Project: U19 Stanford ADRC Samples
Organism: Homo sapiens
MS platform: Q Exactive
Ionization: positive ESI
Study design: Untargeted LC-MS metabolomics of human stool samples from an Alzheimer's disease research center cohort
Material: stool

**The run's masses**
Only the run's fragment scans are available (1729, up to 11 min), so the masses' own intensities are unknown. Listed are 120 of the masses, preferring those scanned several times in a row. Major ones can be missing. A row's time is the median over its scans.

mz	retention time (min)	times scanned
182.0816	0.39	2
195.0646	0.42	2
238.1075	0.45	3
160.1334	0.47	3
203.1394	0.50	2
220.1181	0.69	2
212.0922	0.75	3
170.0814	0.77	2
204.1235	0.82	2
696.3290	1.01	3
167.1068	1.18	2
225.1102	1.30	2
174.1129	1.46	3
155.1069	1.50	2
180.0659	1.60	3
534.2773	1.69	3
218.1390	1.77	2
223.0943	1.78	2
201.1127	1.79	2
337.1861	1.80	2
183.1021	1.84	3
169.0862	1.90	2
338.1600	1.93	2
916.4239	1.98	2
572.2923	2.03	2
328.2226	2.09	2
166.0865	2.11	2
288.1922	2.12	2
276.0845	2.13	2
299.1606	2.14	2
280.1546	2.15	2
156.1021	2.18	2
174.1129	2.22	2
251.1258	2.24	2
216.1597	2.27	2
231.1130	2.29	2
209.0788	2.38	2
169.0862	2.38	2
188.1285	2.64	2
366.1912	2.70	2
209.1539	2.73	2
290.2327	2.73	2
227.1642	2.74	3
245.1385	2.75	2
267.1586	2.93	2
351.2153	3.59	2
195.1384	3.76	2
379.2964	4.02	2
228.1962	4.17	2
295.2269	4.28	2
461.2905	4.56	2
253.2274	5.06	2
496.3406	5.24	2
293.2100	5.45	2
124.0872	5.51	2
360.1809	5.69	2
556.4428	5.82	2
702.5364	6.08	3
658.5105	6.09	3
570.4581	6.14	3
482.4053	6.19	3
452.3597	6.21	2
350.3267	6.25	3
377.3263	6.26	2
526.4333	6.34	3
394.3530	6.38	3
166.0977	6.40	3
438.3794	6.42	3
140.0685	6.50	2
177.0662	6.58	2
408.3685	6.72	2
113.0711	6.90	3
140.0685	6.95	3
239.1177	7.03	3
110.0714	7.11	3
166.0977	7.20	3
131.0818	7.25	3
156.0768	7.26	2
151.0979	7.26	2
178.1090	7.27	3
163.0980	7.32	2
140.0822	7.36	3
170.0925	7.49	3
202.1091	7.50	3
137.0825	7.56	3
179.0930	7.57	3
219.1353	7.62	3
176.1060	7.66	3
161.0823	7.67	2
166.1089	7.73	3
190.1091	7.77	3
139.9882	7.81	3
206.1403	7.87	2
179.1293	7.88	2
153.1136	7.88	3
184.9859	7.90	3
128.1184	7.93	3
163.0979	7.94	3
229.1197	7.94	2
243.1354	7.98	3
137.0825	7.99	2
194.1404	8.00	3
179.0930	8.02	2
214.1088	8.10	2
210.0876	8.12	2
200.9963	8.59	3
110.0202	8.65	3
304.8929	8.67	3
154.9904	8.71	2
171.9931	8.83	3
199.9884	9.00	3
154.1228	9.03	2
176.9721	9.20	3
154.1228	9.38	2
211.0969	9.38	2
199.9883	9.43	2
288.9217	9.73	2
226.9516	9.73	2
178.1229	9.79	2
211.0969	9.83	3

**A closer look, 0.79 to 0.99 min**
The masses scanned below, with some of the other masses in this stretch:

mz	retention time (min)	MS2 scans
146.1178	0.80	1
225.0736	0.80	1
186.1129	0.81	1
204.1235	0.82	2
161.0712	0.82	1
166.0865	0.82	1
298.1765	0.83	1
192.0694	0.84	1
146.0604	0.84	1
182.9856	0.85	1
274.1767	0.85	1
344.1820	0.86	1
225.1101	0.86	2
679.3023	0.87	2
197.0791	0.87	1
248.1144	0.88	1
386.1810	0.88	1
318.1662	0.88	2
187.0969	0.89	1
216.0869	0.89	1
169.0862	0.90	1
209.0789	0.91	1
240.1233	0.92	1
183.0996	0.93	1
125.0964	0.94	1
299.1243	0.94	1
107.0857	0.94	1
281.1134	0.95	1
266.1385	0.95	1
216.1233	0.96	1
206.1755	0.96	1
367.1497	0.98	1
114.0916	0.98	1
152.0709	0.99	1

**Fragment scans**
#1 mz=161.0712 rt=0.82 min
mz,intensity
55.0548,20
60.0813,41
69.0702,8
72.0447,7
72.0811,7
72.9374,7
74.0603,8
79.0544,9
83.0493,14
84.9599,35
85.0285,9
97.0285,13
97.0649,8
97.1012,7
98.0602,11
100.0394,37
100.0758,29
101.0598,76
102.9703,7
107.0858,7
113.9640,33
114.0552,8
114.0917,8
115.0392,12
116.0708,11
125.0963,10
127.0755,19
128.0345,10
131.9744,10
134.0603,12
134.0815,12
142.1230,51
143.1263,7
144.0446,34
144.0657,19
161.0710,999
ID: Mass differences fit NH3 to 144.0446, HCN to 134.0603. By mass alone: 125.0963 C8H13O+, 97.1012 C7H13+, 97.0649 C6H9O+, 83.0493 C5H7O+, 79.0544 C6H7+, 69.0702 C5H9+, 55.0548 C4H7+. No confident formula. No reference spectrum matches.

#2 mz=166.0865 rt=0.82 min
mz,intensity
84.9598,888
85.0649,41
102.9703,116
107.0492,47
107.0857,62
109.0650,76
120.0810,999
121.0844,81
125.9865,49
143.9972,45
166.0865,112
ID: [M+H]+ of C9H11NO2, probably Phenylalanine, NC(Cc1ccccc1)C(=O)O.

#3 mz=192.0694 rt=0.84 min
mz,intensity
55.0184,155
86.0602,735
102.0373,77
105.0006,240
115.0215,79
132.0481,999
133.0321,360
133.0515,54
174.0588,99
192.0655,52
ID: [M+H]+ of C7H13NO3S, probably 3-(2-acetamidoethylsulfanyl)propanoic acid, CC(=O)NCCSCCC(=O)O. Likely class: Carboxylic acids and derivatives.
Fragment ions: 174.0588 C7H12NO2S+ loss of H2O; 133.0321 C5H9O2S+ (*CCSCCC(=O)O); 132.0481 C5H10NOS+ (*CSCCNC(C)=O); 115.0215 C5H7OS+ loss of C2H7NO2; 105.0006 C3H5O2S+ loss of C4H9NO; 102.0373 C4H8NS+ loss of C3H6O3; 86.0602 C4H8NO+ (*CCNC(C)=O); 55.0184 C3H3O+ loss of C4H11NO2S
Possible structures for C7H13NO3S [M+H]+ (probability): 3-(2-acetamidoethylsulfanyl)propanoic acid, CC(=O)NCCSCCC(=O)O (0.73); none of these (0.27)

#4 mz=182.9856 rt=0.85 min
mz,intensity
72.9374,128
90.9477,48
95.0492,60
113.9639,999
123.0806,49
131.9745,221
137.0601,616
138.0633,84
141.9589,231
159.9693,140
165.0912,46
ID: Likely inorganic or metal-containing ion.

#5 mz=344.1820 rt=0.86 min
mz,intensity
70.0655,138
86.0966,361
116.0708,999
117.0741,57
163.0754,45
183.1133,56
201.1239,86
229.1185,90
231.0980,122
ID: C15H26N3O6+; most likely C15H25N3O6 as [M+H]+. No structure assigned. Likely class: Polypeptides.
Fragment ions: 231.0980 C9H15N2O5+ loss of C6H11NO; 229.1185 C10H17N2O4+ loss of C5H9NO2; 201.1239 C9H17N2O3+ loss of C6H9NO3; 183.1133 C9H15N2O2+ loss of C6H11NO4; 163.0754 C10H11O2+ loss of C5H15N3O4; 116.0708 C5H10NO2+; 86.0966 C5H12N+; 70.0655 C4H8N+
Possible structures for C15H25N3O6 [M+H]+ (probability): Ile-Asp-Pro, CCC(C)C(N)C(=O)NC(CC(=O)O)C(=O)N1CCCC1C(=O)O (0.18); Leu-Asp-Pro, CC(C)CC(N)C(=O)NC(CC(=O)O)C(=O)N1CCCC1C(=O)O (0.17); none of these (0.65)

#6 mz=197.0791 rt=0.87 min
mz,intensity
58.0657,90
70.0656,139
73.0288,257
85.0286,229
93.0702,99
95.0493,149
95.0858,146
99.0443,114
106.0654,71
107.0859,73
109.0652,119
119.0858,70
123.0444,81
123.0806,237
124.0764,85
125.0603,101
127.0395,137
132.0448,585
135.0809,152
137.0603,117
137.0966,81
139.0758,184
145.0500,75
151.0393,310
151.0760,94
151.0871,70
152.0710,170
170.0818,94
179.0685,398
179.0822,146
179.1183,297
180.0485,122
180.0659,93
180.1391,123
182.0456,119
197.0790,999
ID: Mass differences fit H2O to 179.0685. By mass alone: 152.0710 C8H10NO2+, 151.0871 C8H11N2O+, 145.0500 C6H9O4+, 127.0395 C6H7O3+, 125.0603 C7H9O2+, 124.0764 C7H10NO+, 123.0806 C8H11O+, 123.0444 C7H7O2+, 106.0654 C7H8N+, 99.0443 C5H7O2+, 95.0858 C7H11+, 95.0493 C6H7O+, 85.0286 C4H5O2+, 73.0288 C3H5O2+, 58.0657 C3H8N+. No confident formula. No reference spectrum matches.

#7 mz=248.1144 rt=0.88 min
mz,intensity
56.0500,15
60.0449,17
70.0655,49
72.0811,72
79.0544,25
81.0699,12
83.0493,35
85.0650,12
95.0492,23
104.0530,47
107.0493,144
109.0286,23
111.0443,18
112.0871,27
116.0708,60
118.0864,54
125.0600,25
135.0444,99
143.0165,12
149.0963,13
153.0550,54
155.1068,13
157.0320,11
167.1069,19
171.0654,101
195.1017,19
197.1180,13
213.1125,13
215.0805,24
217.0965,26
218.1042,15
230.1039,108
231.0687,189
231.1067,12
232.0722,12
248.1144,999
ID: Tentative composition C11H14N5O2+. This scan alone may not settle the call.
Fragment ions: 248.1144 precursor; 230.1039 C11H12N5O+ loss of H2O; 218.1042 C10H12N5O+ loss of CH2O; 217.0965 C10H11N5O+•; 215.0805 C10H9N5O+•; 135.0444 C8H7O2+ loss of C3H7N5; 125.0600 C7H9O2+ loss of C4H5N5; 116.0708 C5H10NO2+ loss of C6H4N4; 112.0871 C5H10N3+ loss of C6H4N2O2; 111.0443 C6H7O2+ loss of C5H7N5; 109.0286 C6H5O2+ loss of C5H9N5; 107.0493 C7H7O+ loss of C4H7N5O; 95.0492 C6H7O+ loss of C5H7N5O; 85.0650 C5H9O+ loss of C6H5N5O; 83.0493 C5H7O+ loss of C6H7N5O; 81.0699 C6H9+ loss of C5H5N5O2; 79.0544 C6H7+ loss of C5H7N5O2; 72.0811 C4H10N+ loss of C7H4N4O2; 70.0655 C4H8N+ loss of C7H6N4O2; 60.0449 C2H6NO+ loss of C9H8N4O; 56.0500 C3H6N+ loss of C8H8N4O2

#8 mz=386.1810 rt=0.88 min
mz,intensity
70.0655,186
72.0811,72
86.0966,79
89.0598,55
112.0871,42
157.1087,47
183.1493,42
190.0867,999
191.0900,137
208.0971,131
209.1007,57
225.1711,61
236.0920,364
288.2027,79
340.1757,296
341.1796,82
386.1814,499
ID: Tentative composition C18H28NO8+.
Fragment ions: 386.1814 precursor; 340.1757 C17H26NO6+ loss of CH2O2; 236.0920 C12H14NO4+ loss of C6H14O4; 208.0971 C11H14NO3+ loss of C7H14O5; 190.0867 C11H12NO2+ loss of C7H16O6; 89.0598 C4H9O2+; 86.0966 C5H12N+; 72.0811 C4H10N+; 70.0655 C4H8N+

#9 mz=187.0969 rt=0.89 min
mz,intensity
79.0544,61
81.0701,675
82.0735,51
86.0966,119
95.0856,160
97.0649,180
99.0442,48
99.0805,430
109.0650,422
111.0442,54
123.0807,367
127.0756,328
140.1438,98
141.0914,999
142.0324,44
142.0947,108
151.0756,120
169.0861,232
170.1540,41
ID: Mass differences fit H2O to 169.0861, CH2O2 to 141.0914, C2H4O2 to 127.0756, CH2O2 + H2O to 123.0807. By mass alone: 141.0914 C8H13O2+, 127.0756 C7H11O2+, 123.0807 C8H11O+, 111.0442 C6H7O2+, 109.0650 C7H9O+, 99.0805 C6H11O+, 97.0649 C6H9O+, 95.0856 C7H11+, 81.0701 C6H9+, 79.0544 C6H7+. No confident formula. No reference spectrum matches.

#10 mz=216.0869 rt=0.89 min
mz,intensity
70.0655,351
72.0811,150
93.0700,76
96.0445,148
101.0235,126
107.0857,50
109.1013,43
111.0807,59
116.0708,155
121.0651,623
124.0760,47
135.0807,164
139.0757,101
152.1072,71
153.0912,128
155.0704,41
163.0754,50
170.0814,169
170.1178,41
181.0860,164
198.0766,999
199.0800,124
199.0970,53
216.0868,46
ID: [M+H]+ of C9H13NO5, probably Succinyl-L-proline, O=C(O)CCC(=O)N1CCCC1C(=O)O. Likely class: Carboxylic acids and derivatives.
Fragment ions: 216.0868 precursor; 198.0766 C9H12NO4+ loss of H2O; 170.0814 C8H12NO3+ loss of CH2O2; 155.0704 C8H11O3+ loss of CH3NO2; 139.0757 C8H11O2+ loss of CH3NO3; 124.0760 C7H10NO+ loss of C2H4O4; 121.0651 C8H9O+ loss of CH5NO4; 116.0708 C5H10NO2+ (*N1CCCC1C(=O)O); 111.0807 C7H11O+ loss of C2H3NO4; 109.1013 C8H13+ loss of CHNO5; 107.0857 C8H11+ loss of CH3NO5; 101.0235 C4H5O3+ (*C(=O)CCC(=O)O); 96.0445 C5H6NO+ loss of C4H8O4; 93.0700 C7H9+ loss of C2H5NO5; 72.0811 C4H10N+ loss of C5H4O5; 70.0655 C4H8N+ pyrrolinium (proline/pyrrolidine immonium)
Possible structures for C9H13NO5 [M+H]+ (probability): Succinyl-L-proline, O=C(O)CCC(=O)N1CCCC1C(=O)O (0.84); none of these (0.16)

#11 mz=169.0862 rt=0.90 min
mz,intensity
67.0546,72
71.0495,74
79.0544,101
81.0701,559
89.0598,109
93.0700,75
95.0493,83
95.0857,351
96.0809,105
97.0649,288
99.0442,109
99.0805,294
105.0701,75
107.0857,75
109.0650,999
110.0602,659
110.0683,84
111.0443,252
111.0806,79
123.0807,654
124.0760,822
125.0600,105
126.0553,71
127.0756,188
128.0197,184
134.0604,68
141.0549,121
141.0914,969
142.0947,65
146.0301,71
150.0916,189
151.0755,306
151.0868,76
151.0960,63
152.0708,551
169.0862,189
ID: C9H13O3+; most likely C9H12O3 as [M+H]+. No structure assigned.
Fragment ions: 169.0862 precursor; 151.0755 C9H11O2+ loss of H2O; 141.0914 C8H13O2+ loss of CO; 141.0549 C7H9O3+ loss of C2H4; 127.0756 C7H11O2+ loss of C2H2O; 125.0600 C7H9O2+ loss of C2H4O; 123.0807 C8H11O+ loss of CH2O2; 111.0806 C7H11O+ loss of C2H2O2; 111.0443 C6H7O2+ loss of C3H6O; 109.0650 C7H9O+ loss of C2H4O2; 107.0857 C8H11+ loss of CH2O3; 105.0701 C8H9+ loss of CH2O2 + H2O; 99.0805 C6H11O+ loss of C3H2O2; 99.0442 C5H7O2+ loss of C4H6O; 97.0649 C6H9O+ loss of C3H4O2; 95.0857 C7H11+ loss of C2H2O3; 95.0493 C6H7O+ loss of C3H6O2; 93.0700 C7H9+ loss of C2H4O3; 89.0598 C4H9O2+ loss of C5H4O; 81.0701 C6H9+ loss of C3H4O3; 79.0544 C6H7+ loss of C3H6O3; 71.0495 C4H7O+ loss of C5H6O2; 67.0546 C5H7+ loss of C4H6O3
Possible structures for C9H12O3 [M+H]+ (probability): CC12CCC(=O)C1CC(=O)OC2 (0.05); Epoxyoxophorone, CC1(C)CC(=O)C2OC2(C)C1=O (0.04); 3,6-dimethyl-4-oxabicyclo[5.1.0]octane-2,5-dione, CC1OC(=O)C(C)C2CC2C1=O (0.04); 3-acetyl-4-ethenyl-5-methyloxolan-2-one, C=CC1C(C)OC(=O)C1C(C)=O (0.03); none of these (0.84)

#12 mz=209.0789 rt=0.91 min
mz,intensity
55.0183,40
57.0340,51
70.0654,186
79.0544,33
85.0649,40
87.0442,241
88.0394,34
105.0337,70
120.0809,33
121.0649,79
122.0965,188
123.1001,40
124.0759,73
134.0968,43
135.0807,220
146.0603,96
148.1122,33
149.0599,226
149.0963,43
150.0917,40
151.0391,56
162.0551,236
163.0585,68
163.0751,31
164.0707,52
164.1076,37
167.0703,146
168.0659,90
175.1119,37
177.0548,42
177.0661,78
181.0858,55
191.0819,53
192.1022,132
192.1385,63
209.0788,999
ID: By mass alone: 168.0659 C8H10NO3+, 88.0394 C3H6NO2+, 87.0442 C4H7O2+, 85.0649 C5H9O+, 79.0544 C6H7+, 70.0654 C4H8N+, 57.0340 C3H5O+, 55.0183 C3H3O+. Commonly read as 70.0654 (proline immonium), though other structures fit. No confident formula. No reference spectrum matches.

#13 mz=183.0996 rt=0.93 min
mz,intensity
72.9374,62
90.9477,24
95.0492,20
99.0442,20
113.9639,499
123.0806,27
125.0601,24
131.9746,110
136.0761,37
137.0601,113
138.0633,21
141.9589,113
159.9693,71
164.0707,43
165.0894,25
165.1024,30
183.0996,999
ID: Likely inorganic or metal-containing ion.

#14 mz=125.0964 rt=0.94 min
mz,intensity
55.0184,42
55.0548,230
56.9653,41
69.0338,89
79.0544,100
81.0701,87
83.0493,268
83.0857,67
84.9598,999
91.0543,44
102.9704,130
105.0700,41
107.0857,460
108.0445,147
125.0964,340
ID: C8H13O+; most likely C8H12O as [M+H]+. No structure assigned.

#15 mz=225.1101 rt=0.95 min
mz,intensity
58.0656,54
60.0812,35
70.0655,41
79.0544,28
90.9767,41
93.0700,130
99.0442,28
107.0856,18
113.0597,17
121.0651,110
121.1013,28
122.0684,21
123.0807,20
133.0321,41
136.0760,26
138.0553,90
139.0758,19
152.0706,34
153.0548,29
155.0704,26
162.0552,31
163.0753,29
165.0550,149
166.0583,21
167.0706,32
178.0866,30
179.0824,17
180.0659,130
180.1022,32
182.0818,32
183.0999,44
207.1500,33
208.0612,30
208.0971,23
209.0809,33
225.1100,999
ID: Mass differences fit C2H2O to 183.0999. By mass alone: 155.0704 C8H11O3+, 153.0548 C8H9O3+, 152.0706 C8H10NO2+, 113.0597 C6H9O2+, 99.0442 C5H7O2+, 70.0655 C4H8N+, 60.0812 C3H10N+, 58.0656 C3H8N+. Commonly read as 70.0655 (proline immonium), though other structures fit. No confident formula. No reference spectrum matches.

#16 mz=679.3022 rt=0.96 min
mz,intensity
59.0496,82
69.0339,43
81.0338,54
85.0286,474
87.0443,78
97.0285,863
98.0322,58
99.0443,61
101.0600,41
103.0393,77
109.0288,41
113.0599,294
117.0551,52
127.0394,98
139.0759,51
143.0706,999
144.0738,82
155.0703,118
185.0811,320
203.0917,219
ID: Tentative composition C27H51O19+. This ion alone may not settle the call.
Fragment ions: 203.0917 C9H15O5+; 185.0811 C9H13O4+; 155.0703 C8H11O3+; 143.0706 C7H11O3+; 139.0759 C8H11O2+; 127.0394 C6H7O3+; 117.0551 C5H9O3+; 113.0599 C6H9O2+; 109.0288 C6H5O2+; 103.0393 C4H7O3+; 101.0600 C5H9O2+; 99.0443 C5H7O2+; 97.0285 C5H5O2+; 87.0443 C4H7O2+; 85.0286 C4H5O2+; 81.0338 C5H5O+; 69.0339 C4H5O+; 59.0496 C3H7O+

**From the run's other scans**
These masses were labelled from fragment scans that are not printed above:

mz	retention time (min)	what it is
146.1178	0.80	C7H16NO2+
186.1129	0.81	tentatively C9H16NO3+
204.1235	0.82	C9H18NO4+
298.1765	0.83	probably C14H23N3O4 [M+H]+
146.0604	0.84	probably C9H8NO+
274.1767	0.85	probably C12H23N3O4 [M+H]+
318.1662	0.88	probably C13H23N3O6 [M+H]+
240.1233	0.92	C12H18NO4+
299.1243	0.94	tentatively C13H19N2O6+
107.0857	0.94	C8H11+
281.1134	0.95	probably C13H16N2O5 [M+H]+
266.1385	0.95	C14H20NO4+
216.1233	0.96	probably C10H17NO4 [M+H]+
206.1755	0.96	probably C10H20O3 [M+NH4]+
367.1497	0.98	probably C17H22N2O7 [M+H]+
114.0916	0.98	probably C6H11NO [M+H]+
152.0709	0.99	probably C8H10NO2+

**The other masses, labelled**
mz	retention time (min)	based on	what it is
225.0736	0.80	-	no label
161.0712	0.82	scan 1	no label
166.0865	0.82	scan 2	likely Phenylalanine, C9H11NO2 [M+H]+
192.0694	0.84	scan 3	likely 3-(2-acetamidoethylsulfanyl)propanoic acid, C7H13NO3S [M+H]+
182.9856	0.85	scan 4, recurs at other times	probably an inorganic or metal-containing ion (perhaps background, or a peak's tail)
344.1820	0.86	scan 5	probably C15H25N3O6 [M+H]+
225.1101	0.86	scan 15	no label
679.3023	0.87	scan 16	tentatively C27H51O19+
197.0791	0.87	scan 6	no label
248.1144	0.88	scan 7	tentatively C11H14N5O2+
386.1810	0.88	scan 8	tentatively C18H28NO8+
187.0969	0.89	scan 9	no label
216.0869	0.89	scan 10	likely Succinyl-L-proline, C9H13NO5 [M+H]+
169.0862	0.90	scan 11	probably C9H12O3 [M+H]+
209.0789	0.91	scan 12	no label
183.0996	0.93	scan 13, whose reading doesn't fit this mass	no label
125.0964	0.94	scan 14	probably C8H12O [M+H]+